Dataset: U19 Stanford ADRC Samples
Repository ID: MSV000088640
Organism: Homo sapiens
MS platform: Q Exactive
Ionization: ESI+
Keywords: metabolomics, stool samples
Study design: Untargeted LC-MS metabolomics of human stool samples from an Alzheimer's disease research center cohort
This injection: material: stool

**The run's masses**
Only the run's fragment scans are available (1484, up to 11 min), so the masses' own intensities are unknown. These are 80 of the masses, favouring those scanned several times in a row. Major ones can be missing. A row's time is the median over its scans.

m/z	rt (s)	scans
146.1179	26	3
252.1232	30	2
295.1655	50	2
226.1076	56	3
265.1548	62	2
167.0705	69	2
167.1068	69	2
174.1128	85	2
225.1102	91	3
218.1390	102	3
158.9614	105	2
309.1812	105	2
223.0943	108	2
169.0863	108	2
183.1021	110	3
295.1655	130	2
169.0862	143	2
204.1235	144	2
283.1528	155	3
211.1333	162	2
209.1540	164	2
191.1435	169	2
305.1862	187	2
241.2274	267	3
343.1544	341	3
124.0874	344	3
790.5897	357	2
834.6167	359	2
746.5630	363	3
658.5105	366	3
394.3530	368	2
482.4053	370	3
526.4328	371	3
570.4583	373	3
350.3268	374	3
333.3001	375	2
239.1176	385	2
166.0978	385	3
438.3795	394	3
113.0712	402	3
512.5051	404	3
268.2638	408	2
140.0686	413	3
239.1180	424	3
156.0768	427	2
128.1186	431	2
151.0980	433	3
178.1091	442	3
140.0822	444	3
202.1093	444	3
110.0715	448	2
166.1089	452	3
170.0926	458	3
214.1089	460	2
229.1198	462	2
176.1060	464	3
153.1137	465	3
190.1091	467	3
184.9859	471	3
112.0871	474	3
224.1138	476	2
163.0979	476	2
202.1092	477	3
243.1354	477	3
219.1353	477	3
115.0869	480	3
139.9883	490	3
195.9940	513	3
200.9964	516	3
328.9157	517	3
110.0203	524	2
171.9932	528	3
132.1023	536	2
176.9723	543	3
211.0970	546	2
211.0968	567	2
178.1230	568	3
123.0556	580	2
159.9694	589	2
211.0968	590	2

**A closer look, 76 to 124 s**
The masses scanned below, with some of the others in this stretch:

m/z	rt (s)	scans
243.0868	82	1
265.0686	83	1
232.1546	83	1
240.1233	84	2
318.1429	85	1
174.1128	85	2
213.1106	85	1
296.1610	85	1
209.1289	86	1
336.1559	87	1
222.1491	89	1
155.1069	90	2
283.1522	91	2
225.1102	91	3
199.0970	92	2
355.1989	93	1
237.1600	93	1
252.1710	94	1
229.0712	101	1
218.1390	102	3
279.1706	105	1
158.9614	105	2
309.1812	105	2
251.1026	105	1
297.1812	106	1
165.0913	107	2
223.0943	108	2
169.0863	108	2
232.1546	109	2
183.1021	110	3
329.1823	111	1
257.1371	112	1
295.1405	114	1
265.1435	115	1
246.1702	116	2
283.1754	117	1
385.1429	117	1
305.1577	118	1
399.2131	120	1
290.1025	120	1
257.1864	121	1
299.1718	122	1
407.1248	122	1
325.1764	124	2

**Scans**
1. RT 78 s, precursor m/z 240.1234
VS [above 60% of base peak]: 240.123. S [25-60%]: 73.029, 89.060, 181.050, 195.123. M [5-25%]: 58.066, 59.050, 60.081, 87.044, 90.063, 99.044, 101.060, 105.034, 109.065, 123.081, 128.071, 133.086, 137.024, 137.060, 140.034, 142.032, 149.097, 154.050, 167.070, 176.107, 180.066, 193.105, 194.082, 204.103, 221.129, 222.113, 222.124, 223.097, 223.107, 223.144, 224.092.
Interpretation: Ion formula C12H18NO4+; adduct and structure open.
Peaks: 58.066 C3H8N+; 59.050 C3H7O+; 60.081 C3H10N+; 73.029 C3H5O2+; 87.044 C4H7O2+; 89.060 C4H9O2+; 99.044 C5H7O2+; 101.060 C5H9O2+; 105.034 C7H5O+; 109.065 C7H9O+; 123.081 C8H11O+; 128.071 C6H10NO2+; 133.086 C6H13O3+; 137.024 C7H5O3+; 137.060 C8H9O2+; 140.034 C6H6NO3+; 149.097 C10H13O+ (C2H5NO3 lost); 154.050 C7H8NO3+ (C5H10O lost); 167.070 C9H11O3+ (C3H7NO lost); 176.107 C11H14NO+ (CH2O2 + H2O lost); 180.066 C9H10NO3+ (C3H8O lost); 181.050 C9H9O4+ (C3H9N lost); 194.082 C10H12NO3+ (C2H6O lost); 204.103 C12H14NO2+ (2 H2O lost); 222.113 C12H16NO3+ (H2O lost); 223.097 C12H15O4+ (NH3 lost); 224.092 C11H14NO4+ (CH4 lost); 240.123 precursor

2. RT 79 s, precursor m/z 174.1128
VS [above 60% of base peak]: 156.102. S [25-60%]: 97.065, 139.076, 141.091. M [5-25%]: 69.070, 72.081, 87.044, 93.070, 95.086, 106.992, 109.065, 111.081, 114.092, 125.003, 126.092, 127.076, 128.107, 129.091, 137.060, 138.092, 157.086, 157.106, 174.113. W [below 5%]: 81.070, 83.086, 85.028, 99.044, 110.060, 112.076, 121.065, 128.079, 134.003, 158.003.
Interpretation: Ion formula C8H16NO3+; adduct and structure open.
Peaks: 69.070 C5H9+; 72.081 C4H10N+; 87.044 C4H7O2+ (C4H9NO lost); 93.070 C7H9+; 95.086 C7H11+ (CH5NO3 lost); 97.065 C6H9O+ (C2H7NO2 lost); 99.044 C5H7O2+ (C3H9NO lost); 109.065 C7H9O+; 111.081 C7H11O+ (CH5NO2 lost); 114.092 C6H12NO+ (C2H4O2 lost); 126.092 C7H12NO+ (CH4O2 lost); 127.076 C7H11O2+ (CH5NO lost); 128.107 C7H14NO+ (CH2O2 lost); 129.091 C7H13O2+ (CH3NO lost); 138.092 C8H12NO+ (2 H2O lost); 139.076 C8H11O2+ (H2O + NH3 lost); 156.102 C8H14NO2+ (H2O lost); 157.086 C8H13O3+ (NH3 lost); 174.113 precursor

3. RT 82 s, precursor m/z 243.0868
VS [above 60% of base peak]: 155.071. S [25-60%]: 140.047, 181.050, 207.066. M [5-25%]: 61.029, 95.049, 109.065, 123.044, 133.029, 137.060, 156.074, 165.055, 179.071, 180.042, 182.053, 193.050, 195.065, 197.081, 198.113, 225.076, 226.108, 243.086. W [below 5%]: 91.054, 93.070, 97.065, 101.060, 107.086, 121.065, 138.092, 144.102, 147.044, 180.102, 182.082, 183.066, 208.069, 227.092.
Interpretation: Ion C11H15O6+, likely [M+H]+ of C11H14O6; structure open.
Ranked candidates for C11H14O6 [M+H]+: 0.48 2,3-dihydroxy-1-(4-hydroxy-3,5-dimethoxyphenyl)propan-1-one, COc1cc(C(=O)C(O)CO)cc(OC)c1O; 0.04 methyl 2-hydroxy-2-(4-hydroxy-3,5-dimethoxyphenyl)acetate, COC(=O)C(O)c1cc(OC)c(O)c(OC)c1; 0.48 not listed
Peaks: 61.029 C2H5O2+; 95.049 C6H7O+; 107.086 C8H11+; 109.065 C7H9O+; 121.065 C8H9O+; 123.044 C7H7O2+; 133.029 C8H5O2+; 137.060 C8H9O2+; 140.047 C7H8O3+•; 155.071 C8H11O3+ (C3H4O3 lost); 165.055 C9H9O3+ (C2H6O3 lost); 179.071 C10H11O3+ (CH2O2 + H2O lost); 181.050 C9H9O4+ (C2H6O2 lost); 193.050 C10H9O4+; 195.065 C10H11O4+ (CH4O2 lost); 197.081 C10H13O4+ (CH2O2 lost); 207.066 C11H11O4+ (2 H2O lost); 225.076 C11H13O5+ (H2O lost); 243.086 precursor

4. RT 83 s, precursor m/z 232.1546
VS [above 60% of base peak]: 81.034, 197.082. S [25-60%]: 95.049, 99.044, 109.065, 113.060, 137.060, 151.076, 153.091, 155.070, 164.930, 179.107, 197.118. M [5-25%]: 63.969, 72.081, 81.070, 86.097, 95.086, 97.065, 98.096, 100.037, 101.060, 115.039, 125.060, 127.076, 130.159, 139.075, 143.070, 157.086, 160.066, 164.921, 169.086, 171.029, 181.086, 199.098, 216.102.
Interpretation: Ion formula C11H22NO4+; adduct and structure open.
Peaks: 81.034 C5H5O+; 81.070 C6H9+; 95.049 C6H7O+; 95.086 C7H11+; 97.065 C6H9O+; 99.044 C5H7O2+; 101.060 C5H9O2+; 109.065 C7H9O+; 113.060 C6H9O2+; 115.039 C5H7O3+; 125.060 C7H9O2+; 127.076 C7H11O2+; 137.060 C8H9O2+; 139.075 C8H11O2+; 143.070 C7H11O3+ (C4H11NO lost); 151.076 C9H11O2+; 153.091 C9H13O2+; 155.070 C8H11O3+; 157.086 C8H13O3+ (C3H9NO lost); 169.086 C9H13O3+; 179.107 C11H15O2+ (2 H2O + NH3 lost); 197.118 C11H17O3+ (H2O + NH3 lost)

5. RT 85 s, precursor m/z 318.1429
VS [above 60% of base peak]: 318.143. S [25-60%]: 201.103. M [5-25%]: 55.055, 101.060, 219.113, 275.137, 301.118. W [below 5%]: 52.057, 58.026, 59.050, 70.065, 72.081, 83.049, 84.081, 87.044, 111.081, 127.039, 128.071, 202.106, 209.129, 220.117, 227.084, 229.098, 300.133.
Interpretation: Ion formula C14H21N3NaO4+; adduct and structure open. This ion alone may not settle the call.
Peaks: 55.055 C4H7+; 59.050 C3H7O+; 70.065 C4H8N+; 72.081 C4H10N+; 83.049 C5H7O+; 84.081 C5H10N+; 87.044 C4H7O2+; 101.060 C5H9O2+; 128.071 C6H10NO2+; 201.103 C12H13N2O+; 209.129 C11H17N2O2+; 219.113 C12H15N2O2+ (C2H6NNaO2 lost); 229.098 C13H13N2O2+; 275.137 C13H20N2NaO3+ (HNCO lost); 300.133 C14H19N3NaO3+ (H2O lost); 318.143 precursor

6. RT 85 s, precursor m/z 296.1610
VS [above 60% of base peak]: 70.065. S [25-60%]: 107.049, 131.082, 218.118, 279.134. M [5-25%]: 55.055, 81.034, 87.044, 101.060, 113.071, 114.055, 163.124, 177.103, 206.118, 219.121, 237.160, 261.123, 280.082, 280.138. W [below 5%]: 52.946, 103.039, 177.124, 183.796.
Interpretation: Ion formula C14H22N3O4+; adduct and structure open.
Peaks: 55.055 C4H7+; 70.065 C4H8N+; 81.034 C5H5O+; 87.044 C4H7O2+; 101.060 C5H9O2+; 103.039 C4H7O3+; 107.049 C7H7O+; 113.071 C5H9N2O+; 114.055 C5H8NO2+; 131.082 C5H11N2O2+; 163.124 C10H15N2+; 177.103 C10H13N2O+; 177.124 C7H17N2O3+; 206.118 C12H16NO2+ (C2H6N2O2 lost); 218.118 C13H16NO2+ (CH6N2O2 lost); 237.160 C13H21N2O2+ (CHNO2 lost); 261.123 C14H17N2O3+ (H2O + NH3 lost); 279.134 C14H19N2O4+ (NH3 lost)

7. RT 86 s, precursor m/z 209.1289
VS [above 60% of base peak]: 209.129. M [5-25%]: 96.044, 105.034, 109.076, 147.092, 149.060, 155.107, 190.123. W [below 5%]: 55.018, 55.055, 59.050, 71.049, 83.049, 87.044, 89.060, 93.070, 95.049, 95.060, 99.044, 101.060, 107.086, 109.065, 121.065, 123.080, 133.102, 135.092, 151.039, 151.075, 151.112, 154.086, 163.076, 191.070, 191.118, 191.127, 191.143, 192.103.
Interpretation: Ion formula C11H17N2O2+; adduct and structure open.
Peaks: 55.018 C3H3O+; 55.055 C4H7+; 59.050 C3H7O+; 71.049 C4H7O+; 83.049 C5H7O+; 87.044 C4H7O2+; 93.070 C7H9+; 95.049 C6H7O+; 95.060 C5H7N2+; 96.044 C5H6NO+; 99.044 C5H7O2+; 101.060 C5H9O2+; 105.034 C7H5O+; 107.086 C8H11+; 109.065 C7H9O+; 109.076 C6H9N2+; 121.065 C8H9O+ (C3H8N2O lost); 123.080 C8H11O+ (C3H6N2O lost); 133.102 C10H13+ (CH4N2O2 lost); 135.092 C8H11N2+ (C3H6O2 lost); 147.092 C9H11N2+ (C2H6O2 lost); 149.060 C9H9O2+ (C2H8N2 lost); 151.075 C9H11O2+ (C2H6N2 lost); 151.112 C10H15O+ (CH2N2O lost); 154.086 C8H12NO2+ (C3H5N lost); 155.107 C9H15O2+ (C2H2N2 lost); 163.076 C10H11O2+ (CH6N2 lost); 191.118 C11H15N2O+ (H2O lost); 192.103 C11H14NO2+ (NH3 lost); 209.129 precursor

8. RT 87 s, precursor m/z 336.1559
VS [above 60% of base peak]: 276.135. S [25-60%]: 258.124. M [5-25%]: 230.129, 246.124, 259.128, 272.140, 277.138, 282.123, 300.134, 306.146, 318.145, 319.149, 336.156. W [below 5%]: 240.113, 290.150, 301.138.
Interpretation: Ion C16H22N3O5+, likely [M+H]+ of C16H21N3O5; structure open.
Peaks: 230.129 C13H16N3O+; 240.113 C14H14N3O+; 246.124 C13H16N3O2+ (C3H6O3 lost); 258.124 C14H16N3O2+ (C2H6O3 lost); 272.140 C15H18N3O2+ (CH2O2 + H2O lost); 276.135 C14H18N3O3+ (C2H4O2 lost); 282.123 C16H16N3O2+ (3 H2O lost); 290.150 C15H20N3O3+ (CH2O2 lost); 300.134 C16H18N3O3+ (2 H2O lost); 306.146 C15H20N3O4+ (CH2O lost); 318.145 C16H20N3O4+ (H2O lost); 336.156 precursor

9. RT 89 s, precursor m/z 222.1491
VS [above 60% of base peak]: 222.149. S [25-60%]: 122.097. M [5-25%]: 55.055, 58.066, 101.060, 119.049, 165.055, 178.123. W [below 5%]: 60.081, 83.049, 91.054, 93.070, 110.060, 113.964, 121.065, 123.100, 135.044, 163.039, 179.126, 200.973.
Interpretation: Ion formula C13H20NO2+; adduct and structure open.
Peaks: 55.055 C4H7+; 58.066 C3H8N+; 83.049 C5H7O+; 91.054 C7H7+; 93.070 C7H9+; 101.060 C5H9O2+; 110.060 C6H8NO+; 119.049 C8H7O+; 121.065 C8H9O+; 122.097 C8H12N+; 135.044 C8H7O2+ (C5H13N lost); 178.123 C11H16NO+ (C2H4O lost); 222.149 precursor

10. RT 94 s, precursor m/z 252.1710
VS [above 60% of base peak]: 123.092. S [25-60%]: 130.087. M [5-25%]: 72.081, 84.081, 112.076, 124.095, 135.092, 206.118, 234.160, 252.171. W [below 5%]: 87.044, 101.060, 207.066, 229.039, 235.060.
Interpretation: Ion formula C13H22N3O2+; adduct and structure open.
Peaks: 72.081 C4H10N+; 84.081 C5H10N+; 101.060 C5H9O2+; 112.076 C6H10NO+; 123.092 C7H11N2+; 130.087 C6H12NO2+; 135.092 C8H11N2+; 206.118 C12H16NO2+ (CH6N2 lost); 234.160 C13H20N3O+ (H2O lost); 252.171 precursor

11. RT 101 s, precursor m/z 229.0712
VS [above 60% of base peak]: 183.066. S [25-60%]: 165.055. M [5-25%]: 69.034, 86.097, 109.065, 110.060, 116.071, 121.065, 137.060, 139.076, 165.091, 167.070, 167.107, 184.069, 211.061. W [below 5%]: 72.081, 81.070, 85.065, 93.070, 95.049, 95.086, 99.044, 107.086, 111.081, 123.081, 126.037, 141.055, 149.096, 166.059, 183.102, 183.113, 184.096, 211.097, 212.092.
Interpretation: Best formula C10H12O6 as [M+H]+; not identified further.
Peaks: 69.034 C4H5O+; 85.065 C5H9O+; 95.049 C6H7O+; 99.044 C5H7O2+; 109.065 C7H9O+; 111.081 C7H11O+; 121.065 C8H9O+; 137.060 C8H9O2+ (C2H4O4 lost); 139.076 C8H11O2+ (C2H2O4 lost); 165.055 C9H9O3+ (CH2O2 + H2O lost); 167.070 C9H11O3+ (CH2O3 lost); 183.066 C9H11O4+ (CH2O2 lost); 211.061 C10H11O5+ (H2O lost)

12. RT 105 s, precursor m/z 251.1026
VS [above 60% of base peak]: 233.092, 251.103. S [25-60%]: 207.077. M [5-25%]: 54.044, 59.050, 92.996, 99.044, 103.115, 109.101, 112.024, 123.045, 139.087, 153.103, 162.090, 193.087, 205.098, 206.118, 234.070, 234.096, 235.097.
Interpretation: Ion C12H15N2O4+, likely [M+H]+ of C12H14N2O4; structure open.
Peaks: 59.050 C3H7O+; 99.044 C5H7O2+; 109.101 C8H13+; 123.045 C7H7O2+; 139.087 C7H11N2O+; 153.103 C8H13N2O+ (C4H2O3 lost); 193.087 C11H13O3+ (CH2N2O lost); 205.098 C11H13N2O2+ (CH2O2 lost); 207.077 C10H11N2O3+ (C2H4O lost); 233.092 C12H13N2O3+ (H2O lost); 251.103 precursor

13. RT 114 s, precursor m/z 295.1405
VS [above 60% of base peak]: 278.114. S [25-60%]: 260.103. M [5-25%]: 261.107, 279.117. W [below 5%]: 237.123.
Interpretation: Ion C13H19N4O4+, likely [M+NH4]+ of C13H15N3O4; structure open.
Peaks: 260.103 C13H14N3O3+ (H2O + NH3 lost); 278.114 C13H16N3O4+ (NH3 lost)

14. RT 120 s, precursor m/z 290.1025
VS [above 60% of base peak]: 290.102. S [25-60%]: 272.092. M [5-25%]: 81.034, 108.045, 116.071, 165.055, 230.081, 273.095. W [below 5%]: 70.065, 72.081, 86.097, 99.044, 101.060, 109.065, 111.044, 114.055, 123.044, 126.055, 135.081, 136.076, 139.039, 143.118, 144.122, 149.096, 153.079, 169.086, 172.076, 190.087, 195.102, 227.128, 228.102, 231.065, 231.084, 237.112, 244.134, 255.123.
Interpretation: Ion formula C15H16NO5+; adduct and structure open.
Peaks: 70.065 C4H8N+; 72.081 C4H10N+; 81.034 C5H5O+; 99.044 C5H7O2+; 101.060 C5H9O2+; 108.045 C6H6NO+; 109.065 C7H9O+; 111.044 C6H7O2+; 114.055 C5H8NO2+; 116.071 C5H10NO2+; 123.044 C7H7O2+; 126.055 C6H8NO2+; 135.081 C9H11O+; 136.076 C8H10NO+; 139.039 C7H7O3+; 149.096 C10H13O+; 165.055 C9H9O3+; 169.086 C9H13O3+; 172.076 C11H10NO+; 190.087 C11H12NO2+; 228.102 C14H14NO2+ (CH2O3 lost); 230.081 C13H12NO3+ (C2H4O2 lost); 231.065 C13H11O4+ (C2H5NO lost); 272.092 C15H14NO4+ (H2O lost); 290.102 precursor

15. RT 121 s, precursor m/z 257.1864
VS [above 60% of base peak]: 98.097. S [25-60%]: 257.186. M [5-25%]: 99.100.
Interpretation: Ion C13H25N2O3+, likely [M+H]+ of C13H24N2O3; structure open.
Peaks: 98.097 C6H12N+; 257.186 precursor

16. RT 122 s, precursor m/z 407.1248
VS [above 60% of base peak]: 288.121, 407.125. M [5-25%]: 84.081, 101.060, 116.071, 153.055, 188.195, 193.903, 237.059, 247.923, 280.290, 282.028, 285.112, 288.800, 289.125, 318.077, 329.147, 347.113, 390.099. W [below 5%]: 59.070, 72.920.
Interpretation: Tentative composition C17H24N2NaO6S+. This ion alone may not settle the call.
Peaks: 84.081 C5H10N+; 101.060 C5H9O2+; 116.071 C5H10NO2+; 153.055 C8H9O3+; 237.059 C12H13O3S+; 285.112 C9H21N2O6S+; 288.121 C14H19NNaO4+; 318.077 C14H17NNaO4S+ (C3H7NO2 lost); 329.147 C16H22N2NaO4+ (CH2O2S lost); 390.099 C17H21NNaO6S+ (NH3 lost); 407.125 precursor

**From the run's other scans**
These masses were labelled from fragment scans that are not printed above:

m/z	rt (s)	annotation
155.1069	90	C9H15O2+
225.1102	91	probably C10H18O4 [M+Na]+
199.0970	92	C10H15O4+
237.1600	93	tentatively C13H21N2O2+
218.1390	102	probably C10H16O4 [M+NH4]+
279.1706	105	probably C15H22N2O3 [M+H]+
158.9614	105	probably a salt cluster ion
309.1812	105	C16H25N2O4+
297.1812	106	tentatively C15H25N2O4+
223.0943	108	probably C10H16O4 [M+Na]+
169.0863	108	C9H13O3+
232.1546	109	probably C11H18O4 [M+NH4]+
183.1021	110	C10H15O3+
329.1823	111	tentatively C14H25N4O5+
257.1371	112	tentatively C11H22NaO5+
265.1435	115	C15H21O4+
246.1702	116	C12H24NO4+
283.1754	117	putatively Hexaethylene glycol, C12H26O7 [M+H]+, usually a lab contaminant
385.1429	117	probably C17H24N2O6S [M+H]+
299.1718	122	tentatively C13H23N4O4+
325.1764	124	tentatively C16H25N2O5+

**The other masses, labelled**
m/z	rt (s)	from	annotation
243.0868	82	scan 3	probably C11H14O6 [M+H]+
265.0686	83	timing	probably [M+Na]+ of the molecule that gives 243.0868 (C11H14O6)
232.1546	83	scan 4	C11H22NO4+
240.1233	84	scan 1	C12H18NO4+
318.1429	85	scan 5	probably C14H21N3NaO4+
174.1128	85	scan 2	C8H16NO3+
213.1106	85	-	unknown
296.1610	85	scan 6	C14H22N3O4+
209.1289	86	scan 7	C11H17N2O2+
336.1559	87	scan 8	probably C16H21N3O5 [M+H]+
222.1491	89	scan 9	C13H20NO2+
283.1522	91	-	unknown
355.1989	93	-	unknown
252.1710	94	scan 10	C13H22N3O2+
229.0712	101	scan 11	probably C10H12O6 [M+H]+
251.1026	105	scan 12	probably C12H14N2O4 [M+H]+
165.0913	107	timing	probably [M+H-2H2O]+ of the molecule that gives 218.1390 (C10H16O4)
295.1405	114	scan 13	probably C13H15N3O4 [M+NH4]+
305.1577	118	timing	probably [M+Na]+ of the molecule that gives 283.1754 (putatively Hexaethylene glycol), usually a lab contaminant
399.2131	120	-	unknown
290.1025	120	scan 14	C15H16NO5+
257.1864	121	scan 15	probably C13H24N2O3 [M+H]+
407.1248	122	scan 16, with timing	probably [M+Na]+ of the molecule that gives 385.1429 (C17H24N2O6S)

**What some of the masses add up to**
- At 82 s, 2 masses probably come from one molecule, C11H14O6: 243.0868 [M+H]+ and 265.0686 [M+Na]+.
- At 102 s, 2 masses probably come from one molecule, C10H16O4: 218.1390 [M+NH4]+ and 165.0913 [M+H-2H2O]+.
- At 117 s, 2 masses probably come from one molecule, putatively Hexaethylene glycol (C12H26O7), usually a lab contaminant: 283.1754 [M+H]+ and 305.1577 [M+Na]+.
- At 117 s, 2 masses probably come from one molecule, C17H24N2O6S: 385.1429 [M+H]+ and 407.1248 [M+Na]+.